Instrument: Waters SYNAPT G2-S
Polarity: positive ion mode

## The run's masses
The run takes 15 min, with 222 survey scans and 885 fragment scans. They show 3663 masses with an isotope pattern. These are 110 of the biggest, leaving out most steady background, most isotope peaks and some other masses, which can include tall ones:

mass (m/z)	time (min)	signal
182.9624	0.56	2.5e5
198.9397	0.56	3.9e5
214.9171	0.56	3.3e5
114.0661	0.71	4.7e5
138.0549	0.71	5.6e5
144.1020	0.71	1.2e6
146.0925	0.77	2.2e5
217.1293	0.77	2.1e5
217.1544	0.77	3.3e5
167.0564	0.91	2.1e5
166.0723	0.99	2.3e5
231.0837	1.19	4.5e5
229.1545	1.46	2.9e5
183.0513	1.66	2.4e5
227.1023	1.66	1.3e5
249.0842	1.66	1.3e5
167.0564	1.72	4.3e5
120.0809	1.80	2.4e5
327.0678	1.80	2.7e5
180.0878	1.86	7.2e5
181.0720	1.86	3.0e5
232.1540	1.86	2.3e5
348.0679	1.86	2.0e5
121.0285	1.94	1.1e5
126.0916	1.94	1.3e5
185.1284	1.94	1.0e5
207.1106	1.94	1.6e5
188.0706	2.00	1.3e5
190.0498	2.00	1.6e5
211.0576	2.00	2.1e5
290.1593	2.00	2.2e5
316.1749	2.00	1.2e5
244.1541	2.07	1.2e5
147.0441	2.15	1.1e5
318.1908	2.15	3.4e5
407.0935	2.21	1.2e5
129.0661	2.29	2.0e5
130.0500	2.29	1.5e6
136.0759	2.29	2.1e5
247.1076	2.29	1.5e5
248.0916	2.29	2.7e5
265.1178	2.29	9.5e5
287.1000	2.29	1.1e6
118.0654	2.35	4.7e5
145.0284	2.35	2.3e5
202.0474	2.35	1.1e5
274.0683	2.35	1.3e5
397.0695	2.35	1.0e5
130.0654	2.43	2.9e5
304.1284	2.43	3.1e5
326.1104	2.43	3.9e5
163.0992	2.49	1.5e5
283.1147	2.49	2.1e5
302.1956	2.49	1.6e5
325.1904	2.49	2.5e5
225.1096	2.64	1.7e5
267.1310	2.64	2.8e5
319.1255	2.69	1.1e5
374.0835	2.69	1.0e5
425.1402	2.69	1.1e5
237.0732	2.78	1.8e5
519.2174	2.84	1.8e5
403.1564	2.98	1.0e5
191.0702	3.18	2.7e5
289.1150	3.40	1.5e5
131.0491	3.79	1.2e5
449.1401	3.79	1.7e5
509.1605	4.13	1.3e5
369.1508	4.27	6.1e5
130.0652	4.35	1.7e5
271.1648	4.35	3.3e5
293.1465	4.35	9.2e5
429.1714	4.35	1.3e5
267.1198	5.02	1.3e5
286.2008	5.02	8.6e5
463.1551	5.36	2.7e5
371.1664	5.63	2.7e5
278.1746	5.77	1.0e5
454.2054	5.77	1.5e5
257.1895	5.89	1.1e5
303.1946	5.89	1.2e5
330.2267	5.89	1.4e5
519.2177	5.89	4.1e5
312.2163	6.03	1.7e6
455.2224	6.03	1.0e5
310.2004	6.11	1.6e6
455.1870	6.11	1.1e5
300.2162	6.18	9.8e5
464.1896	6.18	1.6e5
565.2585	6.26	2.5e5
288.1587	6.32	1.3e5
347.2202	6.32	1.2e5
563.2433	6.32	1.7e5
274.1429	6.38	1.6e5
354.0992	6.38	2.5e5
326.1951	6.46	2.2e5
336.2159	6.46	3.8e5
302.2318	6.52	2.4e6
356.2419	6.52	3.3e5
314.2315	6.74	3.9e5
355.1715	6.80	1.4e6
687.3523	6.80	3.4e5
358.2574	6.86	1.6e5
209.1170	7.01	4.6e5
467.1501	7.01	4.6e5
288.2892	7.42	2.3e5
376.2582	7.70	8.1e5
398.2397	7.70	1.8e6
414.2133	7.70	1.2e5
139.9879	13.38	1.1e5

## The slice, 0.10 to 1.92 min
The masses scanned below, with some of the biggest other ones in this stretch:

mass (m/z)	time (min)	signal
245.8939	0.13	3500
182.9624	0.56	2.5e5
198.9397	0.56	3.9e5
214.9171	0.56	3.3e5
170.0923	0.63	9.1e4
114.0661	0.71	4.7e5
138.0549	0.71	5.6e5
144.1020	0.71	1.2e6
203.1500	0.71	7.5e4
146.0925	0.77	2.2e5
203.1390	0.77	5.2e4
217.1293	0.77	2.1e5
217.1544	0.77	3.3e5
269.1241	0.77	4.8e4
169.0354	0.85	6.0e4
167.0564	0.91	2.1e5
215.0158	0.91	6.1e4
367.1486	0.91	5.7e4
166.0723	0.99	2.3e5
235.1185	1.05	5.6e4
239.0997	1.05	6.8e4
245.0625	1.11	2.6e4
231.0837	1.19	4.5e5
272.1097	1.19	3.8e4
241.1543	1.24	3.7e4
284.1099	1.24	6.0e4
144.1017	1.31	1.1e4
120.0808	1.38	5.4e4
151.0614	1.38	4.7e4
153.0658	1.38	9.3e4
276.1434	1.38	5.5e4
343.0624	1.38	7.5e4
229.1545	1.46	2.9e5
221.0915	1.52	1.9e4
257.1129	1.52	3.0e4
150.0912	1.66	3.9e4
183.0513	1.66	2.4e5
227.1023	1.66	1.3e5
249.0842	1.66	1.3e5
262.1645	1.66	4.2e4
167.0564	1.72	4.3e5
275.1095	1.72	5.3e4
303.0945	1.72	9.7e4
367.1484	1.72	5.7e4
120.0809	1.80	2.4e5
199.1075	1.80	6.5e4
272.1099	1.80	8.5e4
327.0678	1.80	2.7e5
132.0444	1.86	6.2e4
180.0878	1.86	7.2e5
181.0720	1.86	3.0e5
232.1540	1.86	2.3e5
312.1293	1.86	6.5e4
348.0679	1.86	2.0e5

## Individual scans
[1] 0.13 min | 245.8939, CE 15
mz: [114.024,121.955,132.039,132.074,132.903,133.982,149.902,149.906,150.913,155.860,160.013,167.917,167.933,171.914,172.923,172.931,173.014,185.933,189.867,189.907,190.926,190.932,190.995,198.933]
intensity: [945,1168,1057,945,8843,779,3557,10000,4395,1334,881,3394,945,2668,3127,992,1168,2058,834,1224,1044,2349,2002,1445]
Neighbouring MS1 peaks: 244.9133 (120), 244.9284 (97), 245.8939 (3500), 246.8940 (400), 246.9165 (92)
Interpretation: Reads as inorganic or metal-containing ion. A better scan would help confirm this. Confidence 0.78.

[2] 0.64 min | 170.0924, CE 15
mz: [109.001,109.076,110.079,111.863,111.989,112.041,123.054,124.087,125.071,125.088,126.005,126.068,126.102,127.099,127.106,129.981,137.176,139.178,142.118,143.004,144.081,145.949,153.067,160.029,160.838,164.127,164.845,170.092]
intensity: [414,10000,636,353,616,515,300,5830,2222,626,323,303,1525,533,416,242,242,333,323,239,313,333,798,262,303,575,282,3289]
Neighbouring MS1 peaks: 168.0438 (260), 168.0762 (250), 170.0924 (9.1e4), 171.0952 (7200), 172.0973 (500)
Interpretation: C7H12N3O2+; most likely C7H11N3O2 as [M+H]+. No structure assigned. Confidence 0.95. Likely class: Carboxylic acids and derivatives.
Peak formulas, by exact mass: 109.076 = C6H9N2+; 112.041 = C5H6NO2+; 124.087 = C6H10N3+; 125.071 = C6H9N2O+; 126.102 = C6H12N3+; 153.067 = C7H9N2O2+; 170.092 = precursor
Structure candidates for C7H11N3O2 [M+H]+, most likely first: 1-Methyl-L-histidine, Cn1cnc(CC(N)C(=O)O)c1 24%; 3-methylhistidine, Cn1cncc1CC(N)C(=O)O 11%; none of these 65%

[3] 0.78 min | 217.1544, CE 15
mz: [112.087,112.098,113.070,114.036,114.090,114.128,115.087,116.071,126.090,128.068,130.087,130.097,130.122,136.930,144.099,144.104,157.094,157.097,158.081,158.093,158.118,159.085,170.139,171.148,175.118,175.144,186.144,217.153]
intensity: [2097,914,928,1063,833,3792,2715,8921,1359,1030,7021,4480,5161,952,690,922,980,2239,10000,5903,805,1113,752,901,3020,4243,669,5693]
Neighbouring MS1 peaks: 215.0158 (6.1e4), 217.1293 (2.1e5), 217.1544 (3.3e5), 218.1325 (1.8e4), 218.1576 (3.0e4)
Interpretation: C10H21N2O3+; most likely C10H20N2O3 as [M+H]+. No structure assigned. Confidence 0.91. Likely class: Carboxylic acids and derivatives.
Peak formulas, by exact mass: 113.070 = C5H9N2O+; 114.090 = C6H12NO+; 114.128 = C7H16N+; 115.087 = C5H11N2O+; 116.071 = C5H10NO2+; 126.090 = C7H12NO+; 130.087 = C6H12NO2+; 130.122 = C7H16NO+; 157.097 = C7H13N2O2+; 158.081 = C7H12NO3+; 158.118 = C8H16NO2+; 171.148 = C9H19N2O+; 175.144 = C8H19N2O2+; 217.153 = precursor
Structure candidates for C10H20N2O3 [M+H]+, most likely first: CC(=O)NC(CCCNC(C)C)C(=O)O (in silico) 21%; none of these 79%

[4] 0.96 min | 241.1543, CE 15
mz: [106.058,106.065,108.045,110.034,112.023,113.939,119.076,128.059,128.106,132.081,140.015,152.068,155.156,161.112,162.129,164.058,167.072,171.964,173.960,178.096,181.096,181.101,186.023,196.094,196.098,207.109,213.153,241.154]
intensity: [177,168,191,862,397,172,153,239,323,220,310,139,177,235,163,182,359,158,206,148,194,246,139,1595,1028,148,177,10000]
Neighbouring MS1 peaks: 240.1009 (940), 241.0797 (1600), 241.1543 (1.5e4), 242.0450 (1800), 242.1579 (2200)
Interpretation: Ion formula probably C12H21N2O3+. A better scan would help confirm this.

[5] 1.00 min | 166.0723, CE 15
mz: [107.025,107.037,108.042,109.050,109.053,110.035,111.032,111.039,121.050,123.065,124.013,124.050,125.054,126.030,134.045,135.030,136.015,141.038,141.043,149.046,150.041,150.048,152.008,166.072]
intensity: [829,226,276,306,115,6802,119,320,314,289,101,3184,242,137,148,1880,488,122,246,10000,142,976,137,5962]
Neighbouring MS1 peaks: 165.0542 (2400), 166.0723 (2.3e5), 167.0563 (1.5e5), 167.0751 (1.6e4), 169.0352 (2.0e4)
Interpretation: C6H8N5O+; most likely C6H7N5O as [M+H]+. No structure assigned. Confidence 0.99. Likely class: Imidazopyrimidines.
Peak formulas, by exact mass: 107.025 = C5H3N2O+; 110.035 = C4H4N3O+; 124.050 = C5H6N3O+; 135.030 = C5H3N4O+; 149.046 = C6H5N4O+; 166.072 = precursor
Structure candidates for C6H7N5O [M+H]+, most likely first: 1-Methylguanine, Cn1c(N)nc2nc[nH]c2c1=O 28%; 7-MeG, Cn1cnc2nc(N)nc(O)c21 6%; 2-amino-9-methanidyl-1,9-dihydropurin-9-ium-6-one, [CH2-][NH+]1C=Nc2c1nc(N)[nH]c2=O 5%; none of these 61%

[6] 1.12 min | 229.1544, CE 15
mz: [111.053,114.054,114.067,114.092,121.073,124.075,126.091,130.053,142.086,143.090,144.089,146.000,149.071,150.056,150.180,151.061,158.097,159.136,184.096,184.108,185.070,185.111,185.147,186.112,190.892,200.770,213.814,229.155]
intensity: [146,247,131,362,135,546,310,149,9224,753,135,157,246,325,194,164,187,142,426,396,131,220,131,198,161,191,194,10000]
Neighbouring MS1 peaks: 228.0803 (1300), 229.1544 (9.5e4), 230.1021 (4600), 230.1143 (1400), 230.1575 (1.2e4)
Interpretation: Tentatively Tmap, CC(C(=O)N1CCCC1C(=O)[O-])[N+](C)(C)C (C11H20N2O3, [M+H]+). Confidence 0.69.
Peak formulas, by exact mass: 124.075 = C7H10NO+; 142.086 = C7H12NO2+; 184.096 = C9H14NO3+; 229.155 = precursor
Structure candidates for C11H20N2O3 [M+H]+, most likely first: Tmap, CC(C(=O)N1CCCC1C(=O)[O-])[N+](C)(C)C 69%; none of these 31%

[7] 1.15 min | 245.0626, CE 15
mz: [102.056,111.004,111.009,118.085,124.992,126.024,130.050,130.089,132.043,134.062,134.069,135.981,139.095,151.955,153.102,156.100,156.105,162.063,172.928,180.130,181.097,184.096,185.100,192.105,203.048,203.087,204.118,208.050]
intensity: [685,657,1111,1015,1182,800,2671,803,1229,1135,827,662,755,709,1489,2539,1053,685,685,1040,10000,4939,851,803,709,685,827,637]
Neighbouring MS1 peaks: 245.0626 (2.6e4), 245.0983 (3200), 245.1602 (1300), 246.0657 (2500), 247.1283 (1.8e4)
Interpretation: Fragments with one fitting formula: 102.056 C4H8NO2+. No formula scored well. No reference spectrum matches.

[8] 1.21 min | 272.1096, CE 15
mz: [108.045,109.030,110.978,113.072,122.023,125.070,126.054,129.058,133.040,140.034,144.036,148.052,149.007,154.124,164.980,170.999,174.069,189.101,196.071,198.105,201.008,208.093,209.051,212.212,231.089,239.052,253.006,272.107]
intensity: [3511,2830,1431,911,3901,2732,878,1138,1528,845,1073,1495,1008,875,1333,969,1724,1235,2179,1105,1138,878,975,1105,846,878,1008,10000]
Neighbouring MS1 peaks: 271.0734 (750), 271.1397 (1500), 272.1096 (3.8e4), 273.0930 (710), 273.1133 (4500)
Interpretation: Neutral losses: CH2O2 + H2O to 208.093. Fragments with one fitting formula: 154.124 C9H16NO+, 113.072 C5H9N2O+. No formula scored well. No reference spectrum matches.

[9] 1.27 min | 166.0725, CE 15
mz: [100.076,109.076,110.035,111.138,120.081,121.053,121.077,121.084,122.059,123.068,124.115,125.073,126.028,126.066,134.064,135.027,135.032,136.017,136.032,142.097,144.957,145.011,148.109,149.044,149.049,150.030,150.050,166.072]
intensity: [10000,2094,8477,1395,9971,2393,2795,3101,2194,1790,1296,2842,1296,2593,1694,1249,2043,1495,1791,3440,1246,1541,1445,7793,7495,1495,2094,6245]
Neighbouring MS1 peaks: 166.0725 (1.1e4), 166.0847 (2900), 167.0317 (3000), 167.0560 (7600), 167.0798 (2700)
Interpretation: Fragments with one fitting formula: 120.081 C8H10N+, 109.076 C6H9N2+. Often a marker: 120.081 (phenylalanine immonium); isomers are possible. No formula scored well. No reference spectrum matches.

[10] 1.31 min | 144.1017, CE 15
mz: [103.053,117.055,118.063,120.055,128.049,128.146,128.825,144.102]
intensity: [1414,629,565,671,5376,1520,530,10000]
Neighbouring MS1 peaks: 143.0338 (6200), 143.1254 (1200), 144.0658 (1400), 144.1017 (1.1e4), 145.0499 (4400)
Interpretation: Ion formula probably C7H14NO2+.

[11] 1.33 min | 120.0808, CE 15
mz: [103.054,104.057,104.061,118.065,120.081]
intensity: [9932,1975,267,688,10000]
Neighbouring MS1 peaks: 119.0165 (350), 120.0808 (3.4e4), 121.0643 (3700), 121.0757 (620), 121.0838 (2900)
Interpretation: Composition C8H10N+; not identified further. Confidence 0.92.
Peak formulas, by exact mass: 103.054 = C8H7+; 120.081 = precursor

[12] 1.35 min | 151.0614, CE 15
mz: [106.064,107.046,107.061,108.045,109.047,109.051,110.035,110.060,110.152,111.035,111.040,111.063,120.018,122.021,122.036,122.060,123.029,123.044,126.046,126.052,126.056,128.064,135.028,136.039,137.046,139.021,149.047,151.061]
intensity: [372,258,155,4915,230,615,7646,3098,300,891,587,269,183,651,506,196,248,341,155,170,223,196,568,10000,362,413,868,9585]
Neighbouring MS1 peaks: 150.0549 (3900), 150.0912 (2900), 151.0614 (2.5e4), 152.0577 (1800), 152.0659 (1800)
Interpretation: Composition C6H7N4O+; not identified further. Confidence 0.99.
Peak formulas, by exact mass: 109.051 = C4H5N4+; 110.035 = C4H4N3O+; 122.036 = C5H4N3O+; 151.061 = precursor

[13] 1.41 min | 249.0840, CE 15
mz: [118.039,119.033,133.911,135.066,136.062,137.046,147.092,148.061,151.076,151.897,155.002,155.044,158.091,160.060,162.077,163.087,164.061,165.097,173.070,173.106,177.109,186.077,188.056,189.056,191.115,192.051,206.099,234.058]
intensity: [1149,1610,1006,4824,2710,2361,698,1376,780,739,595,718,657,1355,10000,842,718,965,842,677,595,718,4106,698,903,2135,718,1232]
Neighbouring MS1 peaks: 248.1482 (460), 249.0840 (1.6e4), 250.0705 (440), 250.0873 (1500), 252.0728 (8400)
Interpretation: Ranked ion formulas (unconfirmed): C10H14N2NaO4+, score 0.09. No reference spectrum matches.

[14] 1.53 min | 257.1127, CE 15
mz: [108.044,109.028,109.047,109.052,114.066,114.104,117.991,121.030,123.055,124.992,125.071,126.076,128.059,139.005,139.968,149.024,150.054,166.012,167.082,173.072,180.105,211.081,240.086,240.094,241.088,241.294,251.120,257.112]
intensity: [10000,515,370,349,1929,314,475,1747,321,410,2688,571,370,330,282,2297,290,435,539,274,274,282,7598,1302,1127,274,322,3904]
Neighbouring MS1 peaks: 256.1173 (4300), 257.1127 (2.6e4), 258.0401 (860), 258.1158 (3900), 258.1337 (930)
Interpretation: Ion formula probably C11H17N2O5+. Confidence 0.65.
Peak formulas, by exact mass: 108.044 = C6H6NO+; 109.028 = C6H5O2+; 121.030 = C7H5O2+; 125.071 = C6H9N2O+; 149.024 = C8H5O3+; 167.082 = C8H11N2O2+; 240.086 = C11H14NO5+; 257.112 = precursor
Structure candidates for C11H16N2O5 [M+H]+, most likely first: 1-(beta-Ribofuranosyl)-1,4-dihydronicotinamide, NC(=O)C1=CN(C2OC(CO)C(O)C2O)C=CC1 47%; none of these 53%

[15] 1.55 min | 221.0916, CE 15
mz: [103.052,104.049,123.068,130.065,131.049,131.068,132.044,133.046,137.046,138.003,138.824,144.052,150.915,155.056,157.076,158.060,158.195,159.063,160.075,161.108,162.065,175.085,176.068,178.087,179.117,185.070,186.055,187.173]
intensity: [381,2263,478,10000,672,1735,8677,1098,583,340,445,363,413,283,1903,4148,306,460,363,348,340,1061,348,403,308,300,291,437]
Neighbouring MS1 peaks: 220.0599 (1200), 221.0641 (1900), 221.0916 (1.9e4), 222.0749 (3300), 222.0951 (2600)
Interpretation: C11H13N2O3+; most likely C11H12N2O3 as [M+H]+. No structure assigned. Confidence 0.95. Likely class: Indoles and derivatives.
Peak formulas, by exact mass: 104.049 = C7H6N+; 130.065 = C9H8N+; 131.049 = C9H7O+; 132.044 = C8H6NO+; 157.076 = C10H9N2+; 158.060 = C10H8NO+; 175.085 = C10H11N2O+; 178.087 = C10H12NO2+
Structure candidates for C11H12N2O3 [M+H]+, most likely first: Oxindolylalanine, NC(CC1C(=O)Nc2ccccc21)C(=O)O 39%; 2-amino-3-(3-hydroxyindol-3-yl)propanoic acid, NC(CC1(O)C=Nc2ccccc21)C(=O)O 5%; 2-(3-amino-2-oxo-3,4-dihydro-1H-quinolin-4-yl)acetic acid, NC1C(=O)Nc2ccccc2C1CC(=O)O 4%; NC1CC2(O)C(O)c3ccccc3N2C1=O (in silico) 3%; none of these 49%

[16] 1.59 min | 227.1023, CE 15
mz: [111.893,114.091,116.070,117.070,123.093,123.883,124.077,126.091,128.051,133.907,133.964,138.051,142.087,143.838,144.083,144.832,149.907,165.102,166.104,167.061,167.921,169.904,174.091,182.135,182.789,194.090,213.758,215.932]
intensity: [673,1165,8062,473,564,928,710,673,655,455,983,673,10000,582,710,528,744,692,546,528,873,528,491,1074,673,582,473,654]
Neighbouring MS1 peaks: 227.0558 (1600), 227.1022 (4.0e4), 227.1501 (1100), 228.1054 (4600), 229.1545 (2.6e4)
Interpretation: Ion formula probably C10H15N2O4+. Confidence 0.82. Likely class: Carboxylic acids and derivatives.
Peak formulas, by exact mass: 114.091 = C6H12NO+; 116.070 = C5H10NO2+; 117.070 = C9H9+; 123.093 = C7H11N2+; 124.077 = C7H10NO+; 126.091 = C7H12NO+; 142.087 = C7H12NO2+; 165.102 = C9H13N2O+

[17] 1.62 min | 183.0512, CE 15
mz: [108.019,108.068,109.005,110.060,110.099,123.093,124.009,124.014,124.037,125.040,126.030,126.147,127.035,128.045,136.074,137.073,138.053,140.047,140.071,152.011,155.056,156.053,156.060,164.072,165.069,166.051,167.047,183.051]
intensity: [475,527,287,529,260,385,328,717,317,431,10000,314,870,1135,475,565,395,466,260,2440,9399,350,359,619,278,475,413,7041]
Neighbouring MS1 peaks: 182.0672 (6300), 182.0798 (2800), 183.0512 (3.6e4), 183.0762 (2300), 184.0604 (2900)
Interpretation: C6H7N4O3+; most likely C6H6N4O3 as [M+H]+. No structure assigned. Confidence 0.96. Likely class: Imidazopyrimidines.
Peak formulas, by exact mass: 108.019 = C4H2N3O+; 124.014 = C4H2N3O2+; 126.030 = C4H4N3O2+; 128.045 = C4H6N3O2+; 140.047 = C5H6N3O2+; 155.056 = C5H7N4O2+; 183.051 = precursor
Structure candidates for C6H6N4O3 [M+H]+, most likely first: 1-methyluric acid, Cn1c(=O)[nH]c2[nH]c(=O)[nH]c2c1=O 35%; 3-methyl-4,9-dihydropurine-2,6,8-trione, CN1C(=O)NC(=O)C2=NC(=O)NC21 28%; CN1C(=O)NC(=N)C(=NC=O)C1=O 17%; 2-methoxy-7,9-dihydro-1H-purine-6,8-dione, COc1nc2[nH]c(=O)[nH]c2c(=O)[nH]1 8%; none of these 12%

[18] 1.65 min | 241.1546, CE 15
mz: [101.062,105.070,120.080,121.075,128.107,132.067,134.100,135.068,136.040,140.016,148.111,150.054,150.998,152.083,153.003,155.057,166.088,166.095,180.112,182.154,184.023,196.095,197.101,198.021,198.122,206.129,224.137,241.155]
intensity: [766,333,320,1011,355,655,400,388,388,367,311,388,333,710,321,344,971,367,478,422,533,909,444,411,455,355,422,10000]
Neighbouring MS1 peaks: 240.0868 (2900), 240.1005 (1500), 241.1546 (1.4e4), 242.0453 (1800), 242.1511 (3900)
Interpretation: Ion formula probably C12H21N2O3+. This spectrum alone may not be enough to confirm it.

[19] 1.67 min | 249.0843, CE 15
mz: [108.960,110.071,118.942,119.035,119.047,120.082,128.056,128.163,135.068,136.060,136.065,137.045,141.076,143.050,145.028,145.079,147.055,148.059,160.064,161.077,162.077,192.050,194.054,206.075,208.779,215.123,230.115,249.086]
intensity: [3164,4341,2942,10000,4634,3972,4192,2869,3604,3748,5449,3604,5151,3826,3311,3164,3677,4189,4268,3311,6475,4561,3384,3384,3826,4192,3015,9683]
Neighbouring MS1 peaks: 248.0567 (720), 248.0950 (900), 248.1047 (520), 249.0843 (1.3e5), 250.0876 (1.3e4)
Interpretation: Ion formula probably C10H14N2NaO4+. This ion alone may not settle the call. Confidence 0.77.
Peak formulas, by exact mass: 119.035 = C4H7O4+; 119.047 = C6H8NaO+; 120.082 = C8H10N+; 136.060 = C4H10NO4+; 145.028 = C9H5O2+; 147.055 = C8H7N2O+; 162.077 = C6H12NO4+; 249.086 = precursor

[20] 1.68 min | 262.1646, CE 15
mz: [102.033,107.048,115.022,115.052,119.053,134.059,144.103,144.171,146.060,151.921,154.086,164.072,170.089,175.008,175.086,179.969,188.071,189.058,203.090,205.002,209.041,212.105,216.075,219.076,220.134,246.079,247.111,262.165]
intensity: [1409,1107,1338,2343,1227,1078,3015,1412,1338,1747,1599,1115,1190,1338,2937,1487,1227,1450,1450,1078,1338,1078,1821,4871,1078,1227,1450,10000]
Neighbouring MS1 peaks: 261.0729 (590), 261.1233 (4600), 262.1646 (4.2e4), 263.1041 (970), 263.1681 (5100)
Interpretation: Neutral losses: C3H9N to 203.090. Fragments with one fitting formula: 144.103 C7H14NO2+. No formula scored well. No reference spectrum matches.

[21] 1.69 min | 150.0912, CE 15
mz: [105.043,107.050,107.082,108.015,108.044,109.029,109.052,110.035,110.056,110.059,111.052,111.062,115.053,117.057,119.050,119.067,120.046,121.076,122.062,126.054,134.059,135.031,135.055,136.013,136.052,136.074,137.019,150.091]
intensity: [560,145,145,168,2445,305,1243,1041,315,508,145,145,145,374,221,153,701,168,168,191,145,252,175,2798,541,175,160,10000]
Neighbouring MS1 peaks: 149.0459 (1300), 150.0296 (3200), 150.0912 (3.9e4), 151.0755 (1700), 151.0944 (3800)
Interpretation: Composition C9H12NO+; not identified further. A better scan would help confirm this.

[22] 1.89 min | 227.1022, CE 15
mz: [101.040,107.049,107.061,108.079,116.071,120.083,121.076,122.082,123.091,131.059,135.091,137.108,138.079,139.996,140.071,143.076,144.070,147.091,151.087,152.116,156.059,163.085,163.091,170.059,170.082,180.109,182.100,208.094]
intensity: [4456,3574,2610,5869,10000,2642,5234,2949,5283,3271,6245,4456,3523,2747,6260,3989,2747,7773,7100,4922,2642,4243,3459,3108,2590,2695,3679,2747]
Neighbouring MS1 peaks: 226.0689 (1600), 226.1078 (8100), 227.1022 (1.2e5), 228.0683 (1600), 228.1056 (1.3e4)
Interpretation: Ion formula probably C10H15N2O4+. Confidence 0.52.
Peak formulas, by exact mass: 107.049 = C7H7O+; 107.061 = C6H7N2+; 116.071 = C5H10NO2+; 121.076 = C7H9N2+; 122.082 = C4H12NO3+; 123.091 = C7H11N2+; 131.059 = C8H7N2+; 135.091 = C8H11N2+; 137.108 = C8H13N2+; 140.071 = C7H10NO2+; 147.091 = C9H11N2+; 151.087 = C8H11N2O+; 170.082 = C8H12NO3+

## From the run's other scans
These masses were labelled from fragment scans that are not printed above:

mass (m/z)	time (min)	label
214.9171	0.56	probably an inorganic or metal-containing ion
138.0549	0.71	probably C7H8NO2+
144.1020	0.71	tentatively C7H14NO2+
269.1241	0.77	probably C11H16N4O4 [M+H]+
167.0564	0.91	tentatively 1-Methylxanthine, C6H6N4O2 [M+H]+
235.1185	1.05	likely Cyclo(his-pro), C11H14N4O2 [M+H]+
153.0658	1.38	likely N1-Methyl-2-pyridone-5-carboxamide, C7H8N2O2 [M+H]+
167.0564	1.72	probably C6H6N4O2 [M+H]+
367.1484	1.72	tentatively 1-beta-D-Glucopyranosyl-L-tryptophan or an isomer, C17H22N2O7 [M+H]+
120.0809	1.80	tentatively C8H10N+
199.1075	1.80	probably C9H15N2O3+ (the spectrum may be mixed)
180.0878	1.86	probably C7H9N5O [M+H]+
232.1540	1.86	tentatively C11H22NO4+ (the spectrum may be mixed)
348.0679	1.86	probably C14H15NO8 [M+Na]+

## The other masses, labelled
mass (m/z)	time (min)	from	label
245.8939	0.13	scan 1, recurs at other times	probably an inorganic or metal-containing ion (perhaps background, or a peak's tail)
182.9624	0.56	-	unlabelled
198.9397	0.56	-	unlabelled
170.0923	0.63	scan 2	probably C7H11N3O2 [M+H]+
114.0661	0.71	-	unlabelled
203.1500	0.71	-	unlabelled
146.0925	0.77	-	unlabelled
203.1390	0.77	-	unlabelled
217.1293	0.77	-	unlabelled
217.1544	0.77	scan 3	probably C10H20N2O3 [M+H]+
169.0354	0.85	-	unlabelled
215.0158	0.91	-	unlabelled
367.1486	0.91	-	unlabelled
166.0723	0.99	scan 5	probably C6H7N5O [M+H]+
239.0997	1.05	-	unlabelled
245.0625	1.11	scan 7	unlabelled
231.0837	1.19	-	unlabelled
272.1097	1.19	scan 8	unlabelled
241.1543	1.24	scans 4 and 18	tentatively C12H21N2O3+
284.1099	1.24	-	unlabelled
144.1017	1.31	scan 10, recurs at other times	tentatively C7H14NO2+ (perhaps background, or a peak's tail)
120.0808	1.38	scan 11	C8H10N+
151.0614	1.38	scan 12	C6H7N4O+
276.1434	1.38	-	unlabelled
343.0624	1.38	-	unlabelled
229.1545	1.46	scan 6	tentatively Tmap, C11H20N2O3 [M+H]+
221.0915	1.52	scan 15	probably C11H12N2O3 [M+H]+
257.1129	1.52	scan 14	tentatively C11H17N2O5+
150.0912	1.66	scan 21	probably C9H12NO+
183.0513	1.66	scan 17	probably C6H6N4O3 [M+H]+
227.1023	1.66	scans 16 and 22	tentatively C10H15N2O4+
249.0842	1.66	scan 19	tentatively C10H14N2NaO4+
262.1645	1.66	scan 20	unlabelled
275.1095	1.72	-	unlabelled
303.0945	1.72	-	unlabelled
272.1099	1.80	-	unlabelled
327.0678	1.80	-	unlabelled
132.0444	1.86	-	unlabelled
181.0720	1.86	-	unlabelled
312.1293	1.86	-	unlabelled